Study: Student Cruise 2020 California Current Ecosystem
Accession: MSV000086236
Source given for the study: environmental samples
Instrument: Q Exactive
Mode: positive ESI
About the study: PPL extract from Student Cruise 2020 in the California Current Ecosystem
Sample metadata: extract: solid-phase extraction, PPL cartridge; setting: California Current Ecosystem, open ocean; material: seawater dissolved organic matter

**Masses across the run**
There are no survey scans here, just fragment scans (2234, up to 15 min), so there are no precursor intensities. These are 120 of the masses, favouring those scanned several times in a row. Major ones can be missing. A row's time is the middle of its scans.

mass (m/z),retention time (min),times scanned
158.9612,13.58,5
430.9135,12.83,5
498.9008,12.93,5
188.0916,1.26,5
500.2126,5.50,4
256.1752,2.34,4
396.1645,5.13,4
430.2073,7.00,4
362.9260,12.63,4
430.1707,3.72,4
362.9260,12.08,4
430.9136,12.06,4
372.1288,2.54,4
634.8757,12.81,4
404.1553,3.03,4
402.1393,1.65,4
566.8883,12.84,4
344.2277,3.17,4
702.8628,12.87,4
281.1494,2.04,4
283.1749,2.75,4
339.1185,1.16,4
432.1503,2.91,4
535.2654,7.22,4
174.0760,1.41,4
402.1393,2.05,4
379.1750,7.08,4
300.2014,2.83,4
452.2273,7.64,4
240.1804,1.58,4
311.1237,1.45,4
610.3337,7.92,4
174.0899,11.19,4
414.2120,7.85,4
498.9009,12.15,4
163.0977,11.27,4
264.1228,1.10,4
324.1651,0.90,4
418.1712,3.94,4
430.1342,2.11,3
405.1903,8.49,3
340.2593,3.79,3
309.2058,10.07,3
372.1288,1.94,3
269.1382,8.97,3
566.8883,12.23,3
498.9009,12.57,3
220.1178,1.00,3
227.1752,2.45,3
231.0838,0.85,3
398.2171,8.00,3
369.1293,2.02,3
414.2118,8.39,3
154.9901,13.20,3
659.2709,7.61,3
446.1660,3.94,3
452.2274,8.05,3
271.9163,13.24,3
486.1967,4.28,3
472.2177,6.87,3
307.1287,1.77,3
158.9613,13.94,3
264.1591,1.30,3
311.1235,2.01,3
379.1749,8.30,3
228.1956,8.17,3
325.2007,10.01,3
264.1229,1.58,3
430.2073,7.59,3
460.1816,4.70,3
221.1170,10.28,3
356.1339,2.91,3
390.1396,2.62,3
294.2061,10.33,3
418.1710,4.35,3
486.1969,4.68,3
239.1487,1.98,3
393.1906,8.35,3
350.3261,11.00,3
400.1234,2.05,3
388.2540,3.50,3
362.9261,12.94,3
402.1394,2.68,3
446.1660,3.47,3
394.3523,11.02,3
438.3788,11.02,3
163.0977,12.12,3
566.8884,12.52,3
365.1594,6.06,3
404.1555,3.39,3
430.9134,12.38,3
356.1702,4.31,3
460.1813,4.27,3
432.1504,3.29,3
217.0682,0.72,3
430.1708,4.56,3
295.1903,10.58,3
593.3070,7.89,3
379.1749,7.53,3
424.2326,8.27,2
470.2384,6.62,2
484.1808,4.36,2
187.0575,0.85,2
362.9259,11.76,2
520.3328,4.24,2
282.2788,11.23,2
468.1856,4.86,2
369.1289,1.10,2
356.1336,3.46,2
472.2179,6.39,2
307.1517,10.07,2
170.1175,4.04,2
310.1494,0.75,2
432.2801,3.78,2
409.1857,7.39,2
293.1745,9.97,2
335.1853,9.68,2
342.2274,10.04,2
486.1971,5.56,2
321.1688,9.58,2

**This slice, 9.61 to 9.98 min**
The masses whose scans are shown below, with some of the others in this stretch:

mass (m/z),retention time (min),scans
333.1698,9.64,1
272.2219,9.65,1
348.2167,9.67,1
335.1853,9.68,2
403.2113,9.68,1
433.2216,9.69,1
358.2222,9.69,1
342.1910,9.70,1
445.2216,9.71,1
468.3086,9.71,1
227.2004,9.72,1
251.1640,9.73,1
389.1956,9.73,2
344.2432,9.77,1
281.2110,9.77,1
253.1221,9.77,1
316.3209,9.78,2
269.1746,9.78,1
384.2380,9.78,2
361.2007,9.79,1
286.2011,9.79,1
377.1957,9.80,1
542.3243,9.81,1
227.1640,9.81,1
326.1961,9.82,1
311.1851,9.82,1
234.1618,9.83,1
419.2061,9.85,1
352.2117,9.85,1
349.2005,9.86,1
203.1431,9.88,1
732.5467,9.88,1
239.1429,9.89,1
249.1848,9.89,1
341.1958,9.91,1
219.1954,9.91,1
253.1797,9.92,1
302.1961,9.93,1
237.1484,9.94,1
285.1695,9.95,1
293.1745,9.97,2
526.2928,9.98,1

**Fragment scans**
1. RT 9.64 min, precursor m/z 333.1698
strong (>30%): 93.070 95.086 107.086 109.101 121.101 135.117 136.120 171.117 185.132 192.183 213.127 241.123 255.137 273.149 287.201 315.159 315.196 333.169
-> Best ion formula, uncertain: C19H25O5+. (p = 0.84).
Annotated peaks: 333.169 C19H25O5+ (precursor); 315.159 C19H23O4+ loss of H2O; 273.149 C17H21O3+ loss of C2H4O2; 241.123 C16H17O2+ loss of C3H8O3; 213.127 C15H17O+ loss of C4H8O4; 185.132 C14H17+ loss of C5H8O5; 171.117 C13H15+ loss of C6H10O5; 135.117 C10H15+ loss of C9H10O5; 121.101 C9H13+; 109.101 C8H13+; 107.086 C8H11+; 95.086 C7H11+; 93.070 C7H9+

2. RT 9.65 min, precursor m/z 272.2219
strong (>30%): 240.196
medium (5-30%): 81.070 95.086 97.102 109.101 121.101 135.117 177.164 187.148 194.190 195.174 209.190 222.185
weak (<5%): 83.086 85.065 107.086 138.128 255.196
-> Ion C15H30NO3+, likely [M+H]+ of C15H29NO3; structure open. (p = 0.99).
Annotated peaks: 240.196 C14H26NO2+ loss of CH4O; 222.185 C14H24NO+; 209.190 C14H25O+ loss of CH5NO2; 195.174 C13H23O+ loss of C2H7NO2; 194.190 C13H24N+ loss of C2H6O3; 187.148 C14H19+; 177.164 C13H21+; 135.117 C10H15+; 121.101 C9H13+; 109.101 C8H13+ loss of C7H17NO3; 107.086 C8H11+; 97.102 C7H13+ loss of C8H17NO3; 95.086 C7H11+ loss of C8H19NO3; 83.086 C6H11+ loss of C9H19NO3; 81.070 C6H9+ loss of C9H21NO3

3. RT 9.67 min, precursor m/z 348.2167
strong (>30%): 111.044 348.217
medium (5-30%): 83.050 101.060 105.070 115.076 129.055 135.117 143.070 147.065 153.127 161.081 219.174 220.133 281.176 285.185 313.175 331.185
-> The ion is C20H30NO4+. (p = 0.99).
Annotated peaks: 348.217 C20H30NO4+ (precursor); 285.185 C19H25O2+ loss of CH5NO2; 281.176 C16H25O4+ loss of C4H5N; 220.133 C13H18NO2+ loss of C7H12O2; 219.174 C15H23O+ loss of C5H7NO3; 161.081 C7H13O4+ loss of C13H17N; 153.127 C10H17O+ loss of C10H13NO3; 147.065 C6H11O4+; 143.070 C7H11O3+; 135.117 C10H15+; 129.055 C6H9O3+; 115.076 C6H11O2+; 111.044 C6H7O2+; 105.070 C8H9+; 101.060 C5H9O2+; 83.050 C5H7O+

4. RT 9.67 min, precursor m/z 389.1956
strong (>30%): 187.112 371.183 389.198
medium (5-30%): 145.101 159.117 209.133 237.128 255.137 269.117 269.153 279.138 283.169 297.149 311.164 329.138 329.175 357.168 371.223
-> Likely Quassin, COC1=CC(C)C2CC3OC(=O)CC4C(C)=C(OC)C(=O)C(C2(C)C1=O)C34C (C22H28O6, [M+H]+). (p = 0.77).
Ranked candidates for C22H28O6 [M+H]+: Quassin, COC1=CC(C)C2CC3OC(=O)CC4C(C)=C(OC)C(=O)C(C2(C)C1=O)C34C: 77%; something else: 23%
Annotated peaks: 389.198 C22H29O6+ (precursor); 329.175 C20H25O4+ loss of C2H4O2; 297.149 C19H21O3+ loss of C3H8O3; 283.169 C19H23O2+ loss of C3H6O4; 279.138 C19H19O2+; 237.128 C17H17O+ loss of C5H12O5; 209.133 C16H17+ loss of C6H12O6; 187.112 C13H15O+; 159.117 C12H15+; 145.101 C11H13+

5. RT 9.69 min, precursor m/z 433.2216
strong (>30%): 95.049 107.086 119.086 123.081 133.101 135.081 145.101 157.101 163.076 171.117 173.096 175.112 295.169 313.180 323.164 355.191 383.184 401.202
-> The ion is C24H33O7+. (p = 0.99).
Annotated peaks: 355.191 C22H27O4+ loss of C2H6O3; 323.164 C21H23O3+; 313.180 C20H25O3+ loss of C4H8O4; 295.169 C20H23O2+ loss of C4H10O5; 175.112 C12H15O+; 173.096 C12H13O+; 171.117 C13H15+; 163.076 C10H11O2+; 157.101 C12H13+; 145.101 C11H13+; 135.081 C9H11O+; 133.101 C10H13+; 123.081 C8H11O+; 119.086 C9H11+; 107.086 C8H11+; 95.049 C6H7O+

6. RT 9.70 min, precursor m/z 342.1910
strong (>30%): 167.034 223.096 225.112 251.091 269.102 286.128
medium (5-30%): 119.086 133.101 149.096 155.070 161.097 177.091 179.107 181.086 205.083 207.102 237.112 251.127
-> Ion C17H28NO6+, likely [M+NH4]+ of C17H24O6; structure open.

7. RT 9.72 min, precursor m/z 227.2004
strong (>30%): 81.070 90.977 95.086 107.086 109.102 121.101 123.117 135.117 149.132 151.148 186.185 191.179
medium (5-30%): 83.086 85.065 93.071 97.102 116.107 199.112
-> Ion C14H27O2+, likely [M+H]+ of C14H26O2; structure open. (p = 0.95).
Annotated peaks: 191.179 C14H23+ loss of 2 H2O; 151.148 C11H19+ loss of C3H8O2; 149.132 C11H17+; 123.117 C9H15+ loss of C5H12O2; 121.101 C9H13+; 109.102 C8H13+ loss of C6H14O2; 107.086 C8H11+; 97.102 C7H13+ loss of C7H14O2; 95.086 C7H11+ loss of C7H16O2; 93.071 C7H9+; 85.065 C5H9O+ loss of C9H18O; 83.086 C6H11+ loss of C8H16O2; 81.070 C6H9+ loss of C8H18O2

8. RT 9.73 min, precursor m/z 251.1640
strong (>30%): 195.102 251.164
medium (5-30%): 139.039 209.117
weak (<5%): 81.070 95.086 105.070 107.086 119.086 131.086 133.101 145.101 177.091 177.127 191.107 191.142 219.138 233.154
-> [M+H]+ of C15H22O3; best candidate, uncertain: 3,5-Di-Tert-Butyl-4-Hydroxybenzoic Acid, CC(C)(C)c1cc(C(=O)O)cc(C(C)(C)C)c1O. (p = 0.53). Class: Benzene and substituted derivatives.
Ranked candidates for C15H22O3 [M+H]+: 3,5-Di-Tert-Butyl-4-Hydroxybenzoic Acid, CC(C)(C)c1cc(C(=O)O)cc(C(C)(C)C)c1O: 53%; something else: 47%
Annotated peaks: 251.164 C15H23O3+ (precursor); 233.154 C15H21O2+ loss of H2O; 209.117 C12H17O3+ loss of C3H6; 195.102 C11H15O3+ loss of C4H8; 191.107 C12H15O2+ loss of C3H8O; 139.039 C7H7O3+ loss of C8H16; 107.086 C8H11+ loss of C7H12O3

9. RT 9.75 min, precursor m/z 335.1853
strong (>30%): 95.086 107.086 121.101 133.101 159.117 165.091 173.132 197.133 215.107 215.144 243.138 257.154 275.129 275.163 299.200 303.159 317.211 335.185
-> The ion is C19H27O5+. (p = 1.00).
Annotated peaks: 335.185 C19H27O5+ (precursor); 303.159 C18H23O4+ loss of CH4O; 275.129 C16H19O4+ loss of C3H8O; 257.154 C17H21O2+ loss of C2H6O3; 243.138 C16H19O2+ loss of C3H8O3; 215.144 C15H19O+ loss of C4H8O4; 215.107 C14H15O2+ loss of C5H12O3; 197.133 C15H17+ loss of C4H10O5; 173.132 C13H17+ loss of C6H10O5; 165.091 C10H13O2+ loss of C9H14O3; 159.117 C12H15+ loss of C7H12O5; 133.101 C10H13+; 121.101 C9H13+; 107.086 C8H11+; 95.086 C7H11+

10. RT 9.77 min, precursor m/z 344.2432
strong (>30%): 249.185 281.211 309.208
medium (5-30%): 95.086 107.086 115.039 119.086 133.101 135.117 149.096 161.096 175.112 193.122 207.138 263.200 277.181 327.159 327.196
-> Ion C18H34NO5+, likely [M+NH4]+ of C18H30O5; structure open. (p = 0.96).
Annotated peaks: 309.208 C18H29O4+ loss of H2O + NH3; 281.211 C17H29O3+ loss of CH5NO2; 277.181 C17H25O3+; 249.185 C16H25O2+; 175.112 C12H15O+; 161.096 C11H13O+; 149.096 C10H13O+; 135.117 C10H15+; 133.101 C10H13+; 119.086 C9H11+; 115.039 C5H7O3+; 107.086 C8H11+; 95.086 C7H11+

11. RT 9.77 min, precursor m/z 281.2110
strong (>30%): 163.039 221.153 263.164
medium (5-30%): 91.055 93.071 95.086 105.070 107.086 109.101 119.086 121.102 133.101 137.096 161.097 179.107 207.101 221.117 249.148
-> Best ion formula, uncertain: C17H29O3+. Some main peaks are unassigned, so the spectrum may be mixed.

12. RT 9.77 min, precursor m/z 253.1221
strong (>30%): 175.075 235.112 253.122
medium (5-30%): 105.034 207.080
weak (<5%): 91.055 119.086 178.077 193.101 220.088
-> Ion C17H17O2+, likely [M+H]+ of C17H16O2; structure open. (p = 0.99).
Annotated peaks: 253.122 C17H17O2+ (precursor); 235.112 C17H15O+ loss of H2O; 207.080 C15H11O+ loss of C2H6O; 175.075 C11H11O2+ loss of C6H6; 105.034 C7H5O+ loss of C10H12O

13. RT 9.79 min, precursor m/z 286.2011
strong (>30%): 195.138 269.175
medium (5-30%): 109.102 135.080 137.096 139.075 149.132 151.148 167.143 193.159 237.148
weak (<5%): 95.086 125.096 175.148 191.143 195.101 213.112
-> The ion is C15H28NO4+. (p = 1.00).
Annotated peaks: 269.175 C15H25O4+ loss of NH3; 237.148 C14H21O3+; 195.138 C12H19O2+ loss of C3H9NO2; 193.159 C13H21O+ loss of C2H7NO3; 191.143 C13H19O+; 167.143 C11H19O+ loss of C4H9NO3; 151.148 C11H19+ loss of C4H9NO4; 149.132 C11H17+ loss of C4H11NO4; 139.075 C8H11O2+ loss of C7H17NO2; 137.096 C9H13O+ loss of C6H15NO3; 135.080 C9H11O+; 109.102 C8H13+ loss of C7H15NO4

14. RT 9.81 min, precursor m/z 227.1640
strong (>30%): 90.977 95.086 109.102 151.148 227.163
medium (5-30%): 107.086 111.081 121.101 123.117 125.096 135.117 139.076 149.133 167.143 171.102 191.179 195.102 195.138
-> Neutral losses: CH4O to 195.138, C4H8 to 171.102, C2H4O2 to 167.143. Fragments with one fitting formula: 171.102 C9H15O3+, 167.143 C11H19O+, 151.148 C11H19+, 149.133 C11H17+, 135.117 C10H15+, 125.096 C8H13O+, 123.117 C9H15+, 121.101 C9H13+, 111.081 C7H11O+, 109.102 C8H13+, 107.086 C8H11+, 95.086 C7H11+. No confident formula. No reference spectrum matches.

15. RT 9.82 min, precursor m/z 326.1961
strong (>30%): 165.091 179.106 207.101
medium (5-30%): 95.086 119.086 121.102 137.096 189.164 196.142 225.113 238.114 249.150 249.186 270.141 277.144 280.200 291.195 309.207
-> Ion C17H28NO5+, likely [M+NH4]+ of C17H24O5; structure open. (p = 0.84).
Annotated peaks: 277.144 C16H21O4+; 249.186 C16H25O2+ loss of CH3NO3; 249.150 C15H21O3+ loss of C2H7NO2; 225.113 C12H17O4+ loss of C5H11NO; 207.101 C12H15O3+ loss of C5H13NO2; 189.164 C14H21+ loss of C3H7NO5; 179.106 C11H15O2+ loss of C6H13NO3; 165.091 C10H13O2+ loss of C7H15NO3; 137.096 C9H13O+ loss of C8H15NO4; 121.102 C9H13+; 119.086 C9H11+; 95.086 C7H11+

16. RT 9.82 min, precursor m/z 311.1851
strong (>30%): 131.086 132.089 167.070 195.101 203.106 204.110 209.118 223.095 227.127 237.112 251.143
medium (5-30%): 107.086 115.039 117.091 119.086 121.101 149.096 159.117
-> Best ion formula, uncertain: C17H27O5+. This scan alone may not settle the call. (p = 0.76).
Annotated peaks: 237.112 C13H17O4+ loss of C4H10O; 209.118 C12H17O3+ loss of C5H10O2; 195.101 C11H15O3+ loss of C6H12O2; 167.070 C9H11O3+ loss of C8H16O2; 159.117 C12H15+ loss of C5H12O5; 149.096 C10H13O+ loss of C7H14O4; 131.086 C10H11+ loss of C7H16O5; 121.101 C9H13+ loss of C8H14O5; 119.086 C9H11+ loss of C8H16O5; 117.091 C6H13O2+ loss of C11H14O3; 115.039 C5H7O3+ loss of C12H20O2; 107.086 C8H11+

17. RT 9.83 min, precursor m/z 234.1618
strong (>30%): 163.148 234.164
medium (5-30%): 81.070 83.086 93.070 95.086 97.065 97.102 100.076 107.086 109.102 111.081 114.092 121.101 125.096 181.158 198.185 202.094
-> Best ion formula, uncertain: C12H25ClNO+. (p = 0.79).
Annotated peaks: 234.164 C12H25ClNO+ (precursor); 198.185 C12H24NO+ loss of HCl; 125.096 C8H13O+; 121.101 C9H13+; 114.092 C6H12NO+ loss of C6H13Cl; 111.081 C7H11O+; 109.102 C8H13+; 107.086 C8H11+; 100.076 C5H10NO+ loss of C7H15Cl; 97.102 C7H13+ loss of C5H12ClNO; 97.065 C6H9O+; 95.086 C7H11+; 93.070 C7H9+; 83.086 C6H11+ loss of C6H14ClNO; 81.070 C6H9+

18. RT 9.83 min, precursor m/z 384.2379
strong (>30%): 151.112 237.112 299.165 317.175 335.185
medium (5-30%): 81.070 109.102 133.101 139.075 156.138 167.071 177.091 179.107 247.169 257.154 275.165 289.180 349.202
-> The ion is C20H34NO6+. (p = 1.00).
Annotated peaks: 349.202 C20H29O5+ loss of H2O + NH3; 335.185 C19H27O5+; 317.175 C19H25O4+; 299.165 C19H23O3+; 289.180 C18H25O3+; 275.165 C17H23O3+; 257.154 C17H21O2+; 247.169 C16H23O2+ loss of C4H11NO4; 237.112 C13H17O4+ loss of C7H17NO2; 179.107 C11H15O2+; 177.091 C11H13O2+; 167.071 C9H11O3+; 156.138 C9H18NO+; 151.112 C10H15O+; 139.075 C8H11O2+; 133.101 C10H13+; 109.102 C8H13+; 81.070 C6H9+

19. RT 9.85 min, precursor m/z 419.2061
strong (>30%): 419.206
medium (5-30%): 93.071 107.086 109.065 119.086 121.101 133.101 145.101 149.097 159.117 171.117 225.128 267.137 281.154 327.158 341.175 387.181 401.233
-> The ion is C23H31O7+. (p = 1.00). Class: Prenol lipids.
Annotated peaks: 419.206 C23H31O7+ (precursor); 387.181 C22H27O6+ loss of CH4O; 341.175 C21H25O4+ loss of C2H6O3; 281.154 C19H21O2+ loss of C4H10O5; 225.128 C16H17O+ loss of C7H14O6; 171.117 C13H15+; 159.117 C12H15+; 149.097 C10H13O+; 145.101 C11H13+; 133.101 C10H13+; 121.101 C9H13+; 119.086 C9H11+; 109.065 C7H9O+; 107.086 C8H11+; 93.071 C7H9+

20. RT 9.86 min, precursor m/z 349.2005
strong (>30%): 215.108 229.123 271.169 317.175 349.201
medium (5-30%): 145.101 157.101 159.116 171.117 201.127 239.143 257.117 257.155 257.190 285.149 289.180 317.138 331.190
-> Ion C20H29O5+, likely [M+H]+ of C20H28O5; structure open. (p = 0.71).
Ranked candidates for C20H28O5 [M+H]+: Gibberellin A53, C=C1CC23CC1(O)CCC2C1(C)CCCC(C)(C(=O)O)C1C3C(=O)O: 6%; Gibberellin A14, C=C1CC23CC1CCC2C1(C)CCC(O)C(C)(C(=O)O)C1C3C(=O)O: 5%; something else: 89%
Annotated peaks: 349.201 C20H29O5+ (precursor); 317.175 C19H25O4+ loss of CH4O; 289.180 C18H25O3+ loss of C2H4O2; 285.149 C18H21O3+; 271.169 C18H23O2+ loss of C2H6O3; 257.190 C18H25O+ loss of C2H4O4; 257.155 C17H21O2+ loss of C3H8O3; 239.143 C17H19O+; 229.123 C15H17O2+ loss of C5H12O3; 215.108 C14H15O2+ loss of C6H14O3; 201.127 C14H17O+ loss of C6H12O4; 171.117 C13H15+ loss of C7H14O5; 159.116 C12H15+ loss of C8H14O5; 157.101 C12H13+ loss of C8H16O5; 145.101 C11H13+

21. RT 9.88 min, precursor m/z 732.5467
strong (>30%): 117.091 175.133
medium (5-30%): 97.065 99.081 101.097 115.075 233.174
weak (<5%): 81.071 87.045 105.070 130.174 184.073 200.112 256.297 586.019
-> Likely PPG (12), CC(O)COC(C)COC(C)COC(C)COC(C)COC(C)COC(C)COC(C)COC(C)COC(C)COC(C)COC(C)CO (C36H74O13, [M+NH4]+). (p = 0.89). Class: Organooxygen compounds.
Ranked candidates for C36H74O13 [M+NH4]+: PPG (12), CC(O)COC(C)COC(C)COC(C)COC(C)COC(C)COC(C)COC(C)COC(C)COC(C)COC(C)COC(C)CO: 89%; something else: 11%
Annotated peaks: 175.133 C9H19O3+; 117.091 C6H13O2+; 115.075 C6H11O2+; 101.097 C6H13O+; 99.081 C6H11O+; 97.065 C6H9O+; 87.045 C4H7O2+

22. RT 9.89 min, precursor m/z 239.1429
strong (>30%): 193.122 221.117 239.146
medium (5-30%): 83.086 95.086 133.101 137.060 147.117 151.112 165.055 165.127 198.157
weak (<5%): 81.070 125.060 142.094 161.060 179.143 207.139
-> Best ion formula, uncertain: C17H19O+. May be an in-source fragment. Some main peaks are unassigned, so the spectrum may be mixed.

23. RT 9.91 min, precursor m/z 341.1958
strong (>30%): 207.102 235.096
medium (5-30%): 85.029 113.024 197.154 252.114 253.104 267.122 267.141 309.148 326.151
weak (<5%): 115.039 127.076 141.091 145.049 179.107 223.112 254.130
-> Ion C18H29O6+, likely [M+H]+ of C18H28O6; structure open. (p = 0.88).
Annotated peaks: 207.102 C12H15O3+ loss of C6H14O3; 197.154 C12H21O2+ loss of C6H8O4; 145.049 C6H9O4+ loss of C12H20O2; 113.024 C5H5O3+; 85.029 C4H5O2+

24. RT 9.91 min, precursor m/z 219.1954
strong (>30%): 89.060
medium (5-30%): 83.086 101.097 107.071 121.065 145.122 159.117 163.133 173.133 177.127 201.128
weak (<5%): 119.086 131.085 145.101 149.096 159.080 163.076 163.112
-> [M+H]+ of C12H26O3; a weak lead is 1-[2-(2-butoxyethoxy)ethoxy]butane, CCCCOCCOCCOCCCC or something close to it. (p = 0.51). Class: Organooxygen compounds.
Annotated peaks: 163.133 C8H19O3+ loss of C4H8; 145.122 C8H17O2+ loss of C4H10O; 107.071 C4H11O3+ loss of C8H16; 101.097 C6H13O+ loss of C6H14O2; 83.086 C6H11+

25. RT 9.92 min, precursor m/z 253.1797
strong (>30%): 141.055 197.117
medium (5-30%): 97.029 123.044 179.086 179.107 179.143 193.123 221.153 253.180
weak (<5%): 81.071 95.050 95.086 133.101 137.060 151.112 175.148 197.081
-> The ion is C15H25O3+. (p = 1.00).
Annotated peaks: 253.180 C15H25O3+ (precursor); 221.153 C14H21O2+ loss of CH4O; 197.117 C11H17O3+ loss of C4H8; 193.123 C12H17O2+ loss of C3H8O; 179.143 C12H19O+ loss of C3H6O2; 179.107 C11H15O2+ loss of C4H10O; 175.148 C13H19+ loss of C2H6O3; 151.112 C10H15O+ loss of C5H10O2; 141.055 C7H9O3+ loss of C8H16; 137.060 C8H9O2+ loss of C7H16O; 133.101 C10H13+ loss of C5H12O3; 123.044 C7H7O2+ loss of C8H18O; 97.029 C5H5O2+ loss of C10H20O; 95.086 C7H11+ loss of C8H14O3; 95.050 C6H7O+ loss of C9H18O2

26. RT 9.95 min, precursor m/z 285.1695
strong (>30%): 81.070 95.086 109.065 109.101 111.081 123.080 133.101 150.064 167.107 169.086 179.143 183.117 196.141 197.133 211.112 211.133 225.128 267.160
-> Ion C15H25O5+, likely [M+H]+ of C15H24O5; structure open. (p = 0.89).
Annotated peaks: 267.160 C15H23O4+ loss of H2O; 211.133 C12H19O3+ loss of C3H6O2; 183.117 C14H15+; 179.143 C12H19O+ loss of C3H6O4; 169.086 C9H13O3+ loss of C6H12O2; 167.107 C10H15O2+ loss of C5H10O3; 133.101 C10H13+ loss of C5H12O5; 123.080 C8H11O+ loss of C7H14O4; 111.081 C7H11O+ loss of C8H14O4; 109.101 C8H13+ loss of C7H12O5; 109.065 C7H9O+ loss of C8H16O4; 95.086 C7H11+ loss of C8H14O5; 81.070 C6H9+

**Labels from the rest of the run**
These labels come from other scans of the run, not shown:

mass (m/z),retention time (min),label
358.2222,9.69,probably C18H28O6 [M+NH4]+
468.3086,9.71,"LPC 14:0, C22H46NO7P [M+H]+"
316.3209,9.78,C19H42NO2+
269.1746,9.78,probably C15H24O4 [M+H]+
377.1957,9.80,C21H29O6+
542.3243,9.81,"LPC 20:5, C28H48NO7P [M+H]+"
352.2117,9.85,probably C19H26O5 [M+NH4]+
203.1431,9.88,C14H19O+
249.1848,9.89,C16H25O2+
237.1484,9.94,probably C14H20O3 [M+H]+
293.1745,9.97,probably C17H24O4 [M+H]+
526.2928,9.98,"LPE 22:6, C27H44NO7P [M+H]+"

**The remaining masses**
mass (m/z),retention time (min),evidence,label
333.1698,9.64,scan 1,tentatively C19H25O5+
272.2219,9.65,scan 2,probably C15H29NO3 [M+H]+
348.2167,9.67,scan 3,C20H30NO4+
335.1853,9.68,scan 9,C19H27O5+
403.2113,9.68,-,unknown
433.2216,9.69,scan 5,C24H33O7+
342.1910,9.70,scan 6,probably C17H24O6 [M+NH4]+
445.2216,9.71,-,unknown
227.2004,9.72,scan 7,probably C14H26O2 [M+H]+
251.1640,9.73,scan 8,"tentatively 3,5-Di-Tert-Butyl-4-Hydroxybenzoic Acid, C15H22O3 [M+H]+, usually a lab contaminant"
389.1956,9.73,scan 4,"likely Quassin, C22H28O6 [M+H]+"
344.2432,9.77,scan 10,probably C18H30O5 [M+NH4]+
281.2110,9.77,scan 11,tentatively C17H29O3+ (the spectrum may be mixed)
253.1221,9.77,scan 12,probably C17H16O2 [M+H]+
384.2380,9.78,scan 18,C20H34NO6+
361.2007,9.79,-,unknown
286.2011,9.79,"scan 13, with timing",probably [M+NH4]+ of the molecule that gives 269.1746 (C15H24O4)
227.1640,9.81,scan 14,unknown
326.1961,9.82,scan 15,probably C17H24O5 [M+NH4]+
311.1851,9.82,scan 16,tentatively C17H27O5+
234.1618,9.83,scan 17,tentatively C12H25ClNO+
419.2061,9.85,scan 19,C23H31O7+
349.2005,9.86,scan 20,probably C20H28O5 [M+H]+
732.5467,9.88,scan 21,"likely PPG (12), C36H74O13 [M+NH4]+, usually a lab contaminant"
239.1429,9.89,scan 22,tentatively C17H19O+ (the spectrum may be mixed)
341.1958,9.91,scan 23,probably C18H28O6 [M+H]+
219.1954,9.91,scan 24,"tentatively 1-[2-(2-butoxyethoxy)ethoxy]butane or an isomer, C12H26O3 [M+H]+, usually a lab contaminant"
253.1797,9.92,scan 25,C15H25O3+
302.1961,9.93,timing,probably [M+NH4]+ of the molecule that gives 285.1695 (C15H24O5)
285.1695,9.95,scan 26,probably C15H24O5 [M+H]+

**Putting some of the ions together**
- At 9.78 min, 2 masses probably come from one molecule, C15H24O4: 269.1746 [M+H]+ and 286.2011 [M+NH4]+.
- At 9.95 min, 2 masses probably come from one molecule, C15H24O5: 285.1695 [M+H]+ and 302.1961 [M+NH4]+.